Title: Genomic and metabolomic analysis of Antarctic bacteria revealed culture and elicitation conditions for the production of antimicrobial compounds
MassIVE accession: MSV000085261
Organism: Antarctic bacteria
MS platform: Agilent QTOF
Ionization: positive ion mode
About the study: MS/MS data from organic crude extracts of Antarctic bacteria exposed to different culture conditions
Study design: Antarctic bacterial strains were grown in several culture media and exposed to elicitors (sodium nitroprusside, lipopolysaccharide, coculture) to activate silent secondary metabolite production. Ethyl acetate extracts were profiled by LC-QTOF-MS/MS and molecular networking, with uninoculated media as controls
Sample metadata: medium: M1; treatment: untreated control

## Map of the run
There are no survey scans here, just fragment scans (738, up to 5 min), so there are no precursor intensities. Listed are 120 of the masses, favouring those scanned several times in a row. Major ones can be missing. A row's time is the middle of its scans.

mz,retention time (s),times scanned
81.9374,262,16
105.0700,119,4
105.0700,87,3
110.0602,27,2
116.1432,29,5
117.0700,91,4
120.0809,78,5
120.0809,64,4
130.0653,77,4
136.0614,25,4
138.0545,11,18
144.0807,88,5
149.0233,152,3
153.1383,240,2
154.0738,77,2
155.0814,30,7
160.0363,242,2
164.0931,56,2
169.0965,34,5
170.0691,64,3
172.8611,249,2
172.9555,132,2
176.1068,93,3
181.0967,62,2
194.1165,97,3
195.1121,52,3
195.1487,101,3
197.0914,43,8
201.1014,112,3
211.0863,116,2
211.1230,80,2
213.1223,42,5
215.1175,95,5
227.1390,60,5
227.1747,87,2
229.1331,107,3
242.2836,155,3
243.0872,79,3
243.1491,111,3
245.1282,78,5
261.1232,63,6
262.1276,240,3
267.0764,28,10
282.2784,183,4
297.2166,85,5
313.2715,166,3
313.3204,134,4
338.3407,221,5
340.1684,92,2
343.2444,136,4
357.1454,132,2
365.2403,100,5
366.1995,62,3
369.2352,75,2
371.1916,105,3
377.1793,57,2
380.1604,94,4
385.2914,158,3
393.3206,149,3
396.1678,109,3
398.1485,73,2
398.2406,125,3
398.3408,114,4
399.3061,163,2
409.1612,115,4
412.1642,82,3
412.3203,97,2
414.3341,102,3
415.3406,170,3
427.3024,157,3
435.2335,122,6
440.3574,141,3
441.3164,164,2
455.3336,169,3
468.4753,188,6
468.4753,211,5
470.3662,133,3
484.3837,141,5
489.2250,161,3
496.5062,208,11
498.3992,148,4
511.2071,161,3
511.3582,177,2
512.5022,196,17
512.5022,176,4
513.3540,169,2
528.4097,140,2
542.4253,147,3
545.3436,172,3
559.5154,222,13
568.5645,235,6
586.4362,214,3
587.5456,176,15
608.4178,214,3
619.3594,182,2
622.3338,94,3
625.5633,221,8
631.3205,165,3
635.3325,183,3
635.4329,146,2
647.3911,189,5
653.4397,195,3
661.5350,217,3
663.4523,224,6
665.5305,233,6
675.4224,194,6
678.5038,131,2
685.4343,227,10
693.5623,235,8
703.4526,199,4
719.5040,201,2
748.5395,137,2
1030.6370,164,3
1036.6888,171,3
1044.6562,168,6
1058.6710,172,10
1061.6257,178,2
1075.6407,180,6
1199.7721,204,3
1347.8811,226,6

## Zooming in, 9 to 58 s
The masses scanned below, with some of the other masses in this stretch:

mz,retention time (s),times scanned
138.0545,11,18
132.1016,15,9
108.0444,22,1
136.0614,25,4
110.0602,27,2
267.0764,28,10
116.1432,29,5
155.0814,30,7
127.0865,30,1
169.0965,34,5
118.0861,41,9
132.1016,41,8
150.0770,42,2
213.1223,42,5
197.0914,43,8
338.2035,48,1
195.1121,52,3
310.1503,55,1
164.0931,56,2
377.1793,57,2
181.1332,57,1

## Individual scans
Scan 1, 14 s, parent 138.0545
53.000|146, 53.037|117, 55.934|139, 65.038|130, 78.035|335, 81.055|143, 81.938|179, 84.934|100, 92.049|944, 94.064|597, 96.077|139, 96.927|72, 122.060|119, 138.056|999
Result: The ion is C7H8NO2+. Estimated probability 1.00. Class: Pyridines and derivatives.
Assigned peaks:
  138.056 = precursor
  94.064 = C6H8N+ (loss of CO2)
  92.049 = C6H6N+ (loss of CH2O2)
  78.035 = C5H4N+ (loss of C2H4O2)
  65.038 = C5H5+ (loss of C2H3NO2)
  53.037 = C4H5+ (loss of C3H3NO2)

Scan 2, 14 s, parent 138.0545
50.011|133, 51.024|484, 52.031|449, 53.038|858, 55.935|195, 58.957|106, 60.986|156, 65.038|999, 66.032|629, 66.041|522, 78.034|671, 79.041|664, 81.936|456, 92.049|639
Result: The ion is C7H8NO2+. Estimated probability 1.00. Class: Pyridines and derivatives.
Assigned peaks:
  92.049 = C6H6N+ (loss of CH2O2)
  78.034 = C5H4N+ (loss of C2H4O2)
  65.038 = C5H5+ (loss of C2H3NO2)
  53.038 = C4H5+ (loss of C3H3NO2)
  51.024 = C4H3+ (loss of C3H5NO2)

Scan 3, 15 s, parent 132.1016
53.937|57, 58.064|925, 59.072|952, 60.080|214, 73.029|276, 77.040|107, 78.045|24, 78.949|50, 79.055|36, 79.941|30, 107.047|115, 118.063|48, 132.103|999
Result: Likely formula C6H13NO2 ([M+H]+, ion C6H14NO2+). Estimated probability 0.90.
Assigned peaks:
  132.103 = precursor
  73.029 = C3H5O2+ (loss of C3H9N)
  60.080 = C3H10N+ (loss of C3H4O2)
  58.064 = C3H8N+ (loss of C3H6O2)
Ranked candidates for C6H13NO2 [M+H]+:
  56% Beta-alanine betaine, C[N+](C)(C)CCC(=O)[O-]
  44% other

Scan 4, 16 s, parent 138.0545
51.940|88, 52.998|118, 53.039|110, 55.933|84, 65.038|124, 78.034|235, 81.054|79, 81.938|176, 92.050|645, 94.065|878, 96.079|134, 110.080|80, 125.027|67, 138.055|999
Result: The ion is C7H8NO2+. Estimated probability 1.00.
Assigned peaks:
  138.055 = precursor
  94.065 = C6H8N+ (loss of CO2)
  92.050 = C6H6N+ (loss of CH2O2)
  78.034 = C5H4N+ (loss of C2H4O2)
  65.038 = C5H5+ (loss of C2H3NO2)
  53.039 = C4H5+ (loss of C3H3NO2)

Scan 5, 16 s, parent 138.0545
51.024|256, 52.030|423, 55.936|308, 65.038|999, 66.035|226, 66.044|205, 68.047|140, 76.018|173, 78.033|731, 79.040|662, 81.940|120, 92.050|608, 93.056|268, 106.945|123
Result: The ion is C7H8NO2+. Estimated probability 1.00. Class: Pyridines and derivatives.
Assigned peaks:
  92.050 = C6H6N+ (loss of CH2O2)
  78.033 = C5H4N+ (loss of C2H4O2)
  66.035 = C4H4N+ (loss of C3H4O2)
  65.038 = C5H5+ (loss of C2H3NO2)
  51.024 = C4H3+ (loss of C3H5NO2)

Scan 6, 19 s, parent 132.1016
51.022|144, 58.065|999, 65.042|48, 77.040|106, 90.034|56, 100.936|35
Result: The ion is C6H14NO2+. Estimated probability 1.00.
Assigned peaks:
  58.065 = C3H8N+ (loss of C3H6O2)
  51.022 = C4H3+
Ranked candidates:
  21% Alanine betaine, CC(C(=O)[O-])[N+](C)(C)C as [M+H]+
  6% (2-methoxy-2-oxoethyl)-trimethylazanium, COC(=O)C[N+](C)(C)C as [M]+
  5% Beta-alanine betaine, C[N+](C)(C)CCC(=O)[O-] as [M+H]+
  3% (3-hydroxy-2-oxopropyl)-trimethylazanium, C[N+](C)(C)CC(=O)CO as [M]+
  65% other

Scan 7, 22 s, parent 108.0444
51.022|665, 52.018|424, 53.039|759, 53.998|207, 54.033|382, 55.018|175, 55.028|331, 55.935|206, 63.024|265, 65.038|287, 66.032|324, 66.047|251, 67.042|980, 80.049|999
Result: Ion formula probably C6H6NO+. Estimated probability 0.77.
Assigned peaks:
  80.049 = C5H6N+ (loss of CO)
  65.038 = C5H5+ (loss of HNCO)
  63.024 = C5H3+ (loss of CH3NO)
  55.018 = C3H3O+ (loss of C3H3N)
  54.033 = C3H4N+ (loss of C3H2O)
  53.998 = C2NO+ (loss of C4H6)
  53.039 = C4H5+ (loss of C2HNO)
  52.018 = C3H2N+ (loss of C3H4O)
  51.022 = C4H3+ (loss of C2H3NO)

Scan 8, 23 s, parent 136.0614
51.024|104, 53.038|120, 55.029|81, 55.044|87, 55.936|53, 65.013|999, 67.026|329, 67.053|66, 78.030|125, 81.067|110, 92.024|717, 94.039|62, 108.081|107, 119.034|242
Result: The ion is C5H6N5+. Estimated probability 1.00.
Assigned peaks:
  119.034 = C5H3N4+ (loss of NH3)
  94.039 = C4H4N3+ (loss of CH2N2)
  92.024 = C4H2N3+ (loss of CH4N2)
  65.013 = C3HN2+ (loss of C2H5N3)
  55.029 = C2H3N2+ (loss of C3H3N3)

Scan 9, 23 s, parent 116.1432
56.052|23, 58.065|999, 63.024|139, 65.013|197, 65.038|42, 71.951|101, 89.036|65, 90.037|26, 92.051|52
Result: The ion is C7H18N+. Estimated probability 1.00.
Assigned peaks:
  58.065 = C3H8N+ (loss of C4H10)
Ranked candidates for C7H18N [M]+:
  13% butyl(trimethyl)azanium, CCCC[N+](C)(C)C
  87% other

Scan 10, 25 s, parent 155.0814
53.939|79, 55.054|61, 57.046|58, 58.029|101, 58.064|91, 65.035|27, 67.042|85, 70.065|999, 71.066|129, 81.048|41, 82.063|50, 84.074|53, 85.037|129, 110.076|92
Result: Likely formula C7H10N2O2 ([M+H]+, ion C7H11N2O2+). Estimated probability 0.96. Class: Carboxylic acids and derivatives.
Assigned peaks:
  70.065 = C4H8N+ (loss of C3H3NO2)
  58.064 = C3H8N+ (loss of C4H3NO2)
  58.029 = C2H4NO+ (loss of C5H7NO)
  57.046 = C2H5N2+ (loss of C5H6O2)
  55.054 = C4H7+
Ranked candidates for C7H10N2O2 [M+H]+:
  37% Cyclo-prolylglycine, O=C1NCC(=O)N2CCCC12
  15% 3-prop-2-enylpiperazine-2,5-dione, C=CCC1NC(=O)CNC1=O
  6% 3-propan-2-ylidenepiperazine-2,5-dione, CC(C)=C1NC(=O)CNC1=O
  3% 6,7,8,8a-tetrahydro-4H-pyrrolo[1,2-a]pyrazine-1,3-dione, O=C1CN2CCCC2C(=O)N1
  39% other

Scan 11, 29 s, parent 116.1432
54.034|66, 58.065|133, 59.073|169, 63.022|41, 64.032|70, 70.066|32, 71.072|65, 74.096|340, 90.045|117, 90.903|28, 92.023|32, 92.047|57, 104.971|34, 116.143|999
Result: Likely formula C7H17N ([M+H]+, ion C7H18N+). Estimated probability 0.95.
Assigned peaks:
  116.143 = precursor
  74.096 = C4H12N+ (loss of C3H6)
  58.065 = C3H8N+ (loss of C4H10)
Ranked candidates for C7H17N [M+H]+:
  25% Tuaminoheptane, CCCCCC(C)N
  10% CCCN(CC)CC
  9% methanidyl(dipropyl)azanium, [CH2-][NH+](CCC)CCC
  56% other

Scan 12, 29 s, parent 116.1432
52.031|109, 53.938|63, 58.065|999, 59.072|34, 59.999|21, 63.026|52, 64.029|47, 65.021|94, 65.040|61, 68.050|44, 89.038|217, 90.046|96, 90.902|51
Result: The ion is C7H18N+. Estimated probability 1.00. Class: Organonitrogen compounds.
Assigned peaks:
  58.065 = C3H8N+ (loss of C4H10)
Ranked candidates for C7H18N [M]+:
  13% butyl(trimethyl)azanium, CCCC[N+](C)(C)C
  87% other

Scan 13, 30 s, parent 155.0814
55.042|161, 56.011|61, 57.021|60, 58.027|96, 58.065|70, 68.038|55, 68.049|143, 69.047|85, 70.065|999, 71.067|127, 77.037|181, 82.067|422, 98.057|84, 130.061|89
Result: Likely formula C7H10N2O2 ([M+H]+, ion C7H11N2O2+). Estimated probability 0.95.
Assigned peaks:
  77.037 = C6H5+ (loss of CH6N2O2)
  70.065 = C4H8N+ (loss of C3H3NO2)
  68.049 = C4H6N+ (loss of C3H5NO2)
  58.065 = C3H8N+ (loss of C4H3NO2)
Ranked candidates for C7H10N2O2 [M+H]+:
  37% Cyclo-prolylglycine, O=C1NCC(=O)N2CCCC12
  15% 3-prop-2-enylpiperazine-2,5-dione, C=CCC1NC(=O)CNC1=O
  6% 3-propan-2-ylidenepiperazine-2,5-dione, CC(C)=C1NC(=O)CNC1=O
  3% 6,7,8,8a-tetrahydro-4H-pyrrolo[1,2-a]pyrazine-1,3-dione, O=C1CN2CCCC2C(=O)N1
  39% other

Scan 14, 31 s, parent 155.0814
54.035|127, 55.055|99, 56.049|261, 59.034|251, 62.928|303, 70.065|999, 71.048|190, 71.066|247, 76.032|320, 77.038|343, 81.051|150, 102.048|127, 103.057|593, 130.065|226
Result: Likely formula C7H10N2O2 ([M+H]+, ion C7H11N2O2+). Estimated probability 0.92.
Assigned peaks:
  77.038 = C6H5+ (loss of CH6N2O2)
  71.048 = C4H7O+ (loss of C3H4N2O)
  70.065 = C4H8N+ (loss of C3H3NO2)
  56.049 = C3H6N+ (loss of C4H5NO2)
  55.055 = C4H7+

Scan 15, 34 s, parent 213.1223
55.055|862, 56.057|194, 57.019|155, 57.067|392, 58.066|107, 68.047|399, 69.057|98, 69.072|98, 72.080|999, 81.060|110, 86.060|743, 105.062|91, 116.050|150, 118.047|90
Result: Likely formula C10H16N2O3 ([M+H]+, ion C10H17N2O3+). Estimated probability 0.93.
Assigned peaks:
  116.050 = C8H6N+
  86.060 = C4H8NO+
  72.080 = C4H10N+
  58.066 = C3H8N+
  55.055 = C4H7+
Ranked candidates for C10H16N2O3 [M+H]+:
  49% CC(C)C1NC(=O)C2CC(O)CN2C1=O
  10% CC(C)C1NC(=O)C2C(O)CCN2C1=O
  41% other

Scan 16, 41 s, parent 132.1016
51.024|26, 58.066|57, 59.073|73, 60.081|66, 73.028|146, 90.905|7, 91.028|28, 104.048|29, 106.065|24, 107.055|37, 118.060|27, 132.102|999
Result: The ion is C6H14NO2+. Estimated probability 1.00.
Assigned peaks:
  132.102 = precursor
  73.028 = C3H5O2+ (loss of C3H9N)
  60.081 = C3H10N+ (loss of C3H4O2)
  58.066 = C3H8N+ (loss of C3H6O2)
  51.024 = C4H3+
Ranked candidates for C6H13NO2 [M+H]+:
  43% Beta-alanine betaine, C[N+](C)(C)CCC(=O)[O-]
  57% other

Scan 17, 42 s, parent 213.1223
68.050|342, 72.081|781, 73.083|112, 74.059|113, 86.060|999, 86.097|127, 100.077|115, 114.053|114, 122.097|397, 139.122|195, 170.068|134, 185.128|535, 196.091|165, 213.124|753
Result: Likely formula C10H16N2O3 ([M+H]+, ion C10H17N2O3+). Estimated probability 0.96.
Assigned peaks:
  213.124 = precursor
  185.128 = C9H17N2O2+ (loss of CO)
  139.122 = C8H15N2+ (loss of C2H2O3)
  122.097 = C8H12N+ (loss of C2H5NO3)
  114.053 = C5H8NO2+ (loss of C5H9NO)
  100.077 = C5H10NO+
  86.097 = C5H12N+
  86.060 = C4H8NO+
  74.059 = C3H8NO+
  72.081 = C4H10N+
  68.050 = C4H6N+
Ranked candidates for C10H16N2O3 [M+H]+:
  48% CC(C)C1NC(=O)C2CC(O)CN2C1=O
  6% CC(C)C1NC(=O)C2C(O)CCN2C1=O
  46% other

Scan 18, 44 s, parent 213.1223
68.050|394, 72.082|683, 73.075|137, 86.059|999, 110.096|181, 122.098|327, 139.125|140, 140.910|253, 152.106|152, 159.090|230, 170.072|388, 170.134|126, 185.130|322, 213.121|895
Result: Likely formula C10H16N2O3 ([M+H]+, ion C10H17N2O3+). Estimated probability 0.93.
Assigned peaks:
  213.121 = precursor
  159.090 = C10H11N2+ (loss of 3 H2O)
  152.106 = C9H14NO+ (loss of CH3NO2)
  122.098 = C8H12N+ (loss of C2H5NO3)
  110.096 = C7H12N+
  86.059 = C4H8NO+
  73.075 = C3H9N2+
  72.082 = C4H10N+
  68.050 = C4H6N+
Ranked candidates for C10H16N2O3 [M+H]+:
  48% CC(C)C1NC(=O)C2CC(O)CN2C1=O
  6% CC(C)C1NC(=O)C2C(O)CCN2C1=O
  46% other

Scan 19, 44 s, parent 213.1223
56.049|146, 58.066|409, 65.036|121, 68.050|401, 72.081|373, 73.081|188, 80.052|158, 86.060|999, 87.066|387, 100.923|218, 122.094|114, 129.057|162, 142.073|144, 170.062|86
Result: Likely formula C10H16N2O3 ([M+H]+, ion C10H17N2O3+). Estimated probability 0.93.
Assigned peaks:
  122.094 = C8H12N+ (loss of C2H5NO3)
  86.060 = C4H8NO+
  72.081 = C4H10N+
  68.050 = C4H6N+
  58.066 = C3H8N+
  56.049 = C3H6N+
Ranked candidates for C10H16N2O3 [M+H]+:
  49% CC(C)C1NC(=O)C2CC(O)CN2C1=O
  10% CC(C)C1NC(=O)C2C(O)CCN2C1=O
  41% other

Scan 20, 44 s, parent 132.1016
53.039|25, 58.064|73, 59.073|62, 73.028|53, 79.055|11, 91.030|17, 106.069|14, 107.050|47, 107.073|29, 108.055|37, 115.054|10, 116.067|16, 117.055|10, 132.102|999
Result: Likely formula C6H13NO2 ([M+H]+, ion C6H14NO2+). Estimated probability 0.94.
Assigned peaks:
  132.102 = precursor
  79.055 = C6H7+ (loss of 2 H2O + NH3)
  73.028 = C3H5O2+ (loss of C3H9N)
  58.064 = C3H8N+ (loss of C3H6O2)
  53.039 = C4H5+
Ranked candidates for C6H14NO2 [M]+:
  12% (3-hydroxy-2-oxopropyl)-trimethylazanium, C[N+](C)(C)CC(=O)CO
  6% (2-hydroxy-3-oxopropyl)-trimethylazanium, C[N+](C)(C)CC(O)C=O
  6% acetyloxymethyl(trimethyl)azanium, CC(=O)OC[N+](C)(C)C
  76% other

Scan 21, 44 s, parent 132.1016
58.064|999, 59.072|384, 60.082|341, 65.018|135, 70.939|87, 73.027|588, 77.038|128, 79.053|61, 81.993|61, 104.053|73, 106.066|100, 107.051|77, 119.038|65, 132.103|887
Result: The ion is C6H14NO2+. Estimated probability 0.99.
Assigned peaks:
  132.103 = precursor
  79.053 = C6H7+ (loss of 2 H2O + NH3)
  73.027 = C3H5O2+ (loss of C3H9N)
  60.082 = C3H10N+ (loss of C3H4O2)
  58.064 = C3H8N+ (loss of C3H6O2)
Ranked candidates:
  18% (2-hydroxy-3-oxopropyl)-trimethylazanium, C[N+](C)(C)CC(O)C=O as [M]+
  8% Beta-alanine betaine, C[N+](C)(C)CCC(=O)[O-] as [M+H]+
  74% other

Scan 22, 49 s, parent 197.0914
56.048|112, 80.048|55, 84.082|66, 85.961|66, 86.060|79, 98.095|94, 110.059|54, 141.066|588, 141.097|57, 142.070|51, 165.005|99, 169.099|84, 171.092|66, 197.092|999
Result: The ion is C9H13N2O3+. This scan alone may not settle the call. Estimated probability 0.97.
Assigned peaks:
  197.092 = precursor
  141.066 = C6H9N2O2+ (loss of C3H4O)
  110.059 = C6H8NO+ (loss of C3H5NO2)
  98.095 = C6H12N+ (loss of C3HNO3)
  86.060 = C4H8NO+
  84.082 = C5H10N+
  80.048 = C5H6N+
  56.048 = C3H6N+
Ranked candidates:
  10% CC=C1NC(=O)C2CC(O)CN2C1=O as [M+H]+ (in silico)
  5% O=C1NC(CCO)C(=O)N2CC(O)CC12 as [M+H-H2O]+
  85% other

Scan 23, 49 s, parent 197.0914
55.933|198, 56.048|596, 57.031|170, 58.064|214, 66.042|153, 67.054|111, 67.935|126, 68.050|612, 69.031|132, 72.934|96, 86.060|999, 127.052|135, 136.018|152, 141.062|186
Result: Ion formula probably C9H13N2O3+. This scan alone may not settle the call. Estimated probability 0.81.
Assigned peaks:
  86.060 = C4H8NO+
  68.050 = C4H6N+
  67.054 = C5H7+
  58.064 = C3H8N+
  56.048 = C3H6N+

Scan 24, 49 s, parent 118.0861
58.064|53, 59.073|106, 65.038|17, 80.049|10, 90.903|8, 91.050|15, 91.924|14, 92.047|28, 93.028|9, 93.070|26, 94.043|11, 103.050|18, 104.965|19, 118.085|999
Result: The ion is C5H12NO2+. Estimated probability 0.98.
Assigned peaks:
  118.085 = precursor
  65.038 = C5H5+ (loss of 2 H2O + NH3)
  58.064 = C3H8N+ (loss of C2H4O2)

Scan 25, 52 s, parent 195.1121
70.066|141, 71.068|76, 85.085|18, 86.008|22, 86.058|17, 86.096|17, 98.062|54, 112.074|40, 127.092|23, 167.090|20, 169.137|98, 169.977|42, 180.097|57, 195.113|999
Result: The ion is C10H15N2O2+. This scan alone may not settle the call.

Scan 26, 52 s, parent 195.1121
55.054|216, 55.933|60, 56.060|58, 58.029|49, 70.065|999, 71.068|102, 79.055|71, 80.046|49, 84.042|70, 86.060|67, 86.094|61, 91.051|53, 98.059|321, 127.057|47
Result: [M+H]+ of C10H14N2O2; a weak lead is O=C1C2CCCN2C(=O)C2CCCN12 or something close to it. Estimated probability 0.60.
Assigned peaks:
  98.059 = C5H8NO+ (loss of C5H7NO)
  91.051 = C2H7N2O2+
  86.060 = C4H8NO+
  79.055 = C6H7+
  70.065 = C4H8N+
  58.029 = C2H4NO+
  55.054 = C4H7+

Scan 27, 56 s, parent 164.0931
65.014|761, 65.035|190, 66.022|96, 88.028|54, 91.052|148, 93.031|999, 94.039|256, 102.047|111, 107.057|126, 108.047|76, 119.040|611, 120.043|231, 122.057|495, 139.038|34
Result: Likely 6-dimethylaminopurine, CN(C)c1ncnc2nc[nH]c12 (C7H9N5, [M+H]+). Estimated probability 0.74.
Assigned peaks:
  94.039 = C4H4N3+ (loss of C3H6N2)
  65.014 = C3HN2+ (loss of C4H9N3)
Ranked candidates:
  74% 6-dimethylaminopurine, CN(C)c1ncnc2nc[nH]c12 as [M+H]+
  4% 1,3-dimethyl-7H-purin-3-ium-6-imine, Cn1c[n+](C)c2nc[nH]c2c1=N as [M]+
  22% other

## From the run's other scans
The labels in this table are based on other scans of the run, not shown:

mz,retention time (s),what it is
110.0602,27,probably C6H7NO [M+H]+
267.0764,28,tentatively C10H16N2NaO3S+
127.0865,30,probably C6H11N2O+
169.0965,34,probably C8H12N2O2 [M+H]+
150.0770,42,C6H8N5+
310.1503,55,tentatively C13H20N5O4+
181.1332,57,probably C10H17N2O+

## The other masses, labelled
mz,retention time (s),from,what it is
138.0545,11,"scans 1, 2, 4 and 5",C7H8NO2+
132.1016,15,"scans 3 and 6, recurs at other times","probably C6H13NO2 [M+H]+ (perhaps background, or a peak's tail)"
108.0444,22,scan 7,tentatively C6H6NO+
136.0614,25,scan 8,C5H6N5+
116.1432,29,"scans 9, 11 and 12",probably C7H17N [M+H]+
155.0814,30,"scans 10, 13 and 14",probably C7H10N2O2 [M+H]+
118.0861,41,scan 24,C5H12NO2+
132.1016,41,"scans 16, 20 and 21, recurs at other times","probably C6H13NO2 [M+H]+ (perhaps background, or a peak's tail)"
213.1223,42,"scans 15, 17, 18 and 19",probably C10H16N2O3 [M+H]+
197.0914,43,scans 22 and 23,probably C9H13N2O3+
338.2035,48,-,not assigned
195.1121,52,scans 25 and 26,"tentatively O=C1C2CCCN2C(=O)C2CCCN12 or an isomer, C10H14N2O2 [M+H]+"
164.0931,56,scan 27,"likely 6-dimethylaminopurine, C7H9N5 [M+H]+"
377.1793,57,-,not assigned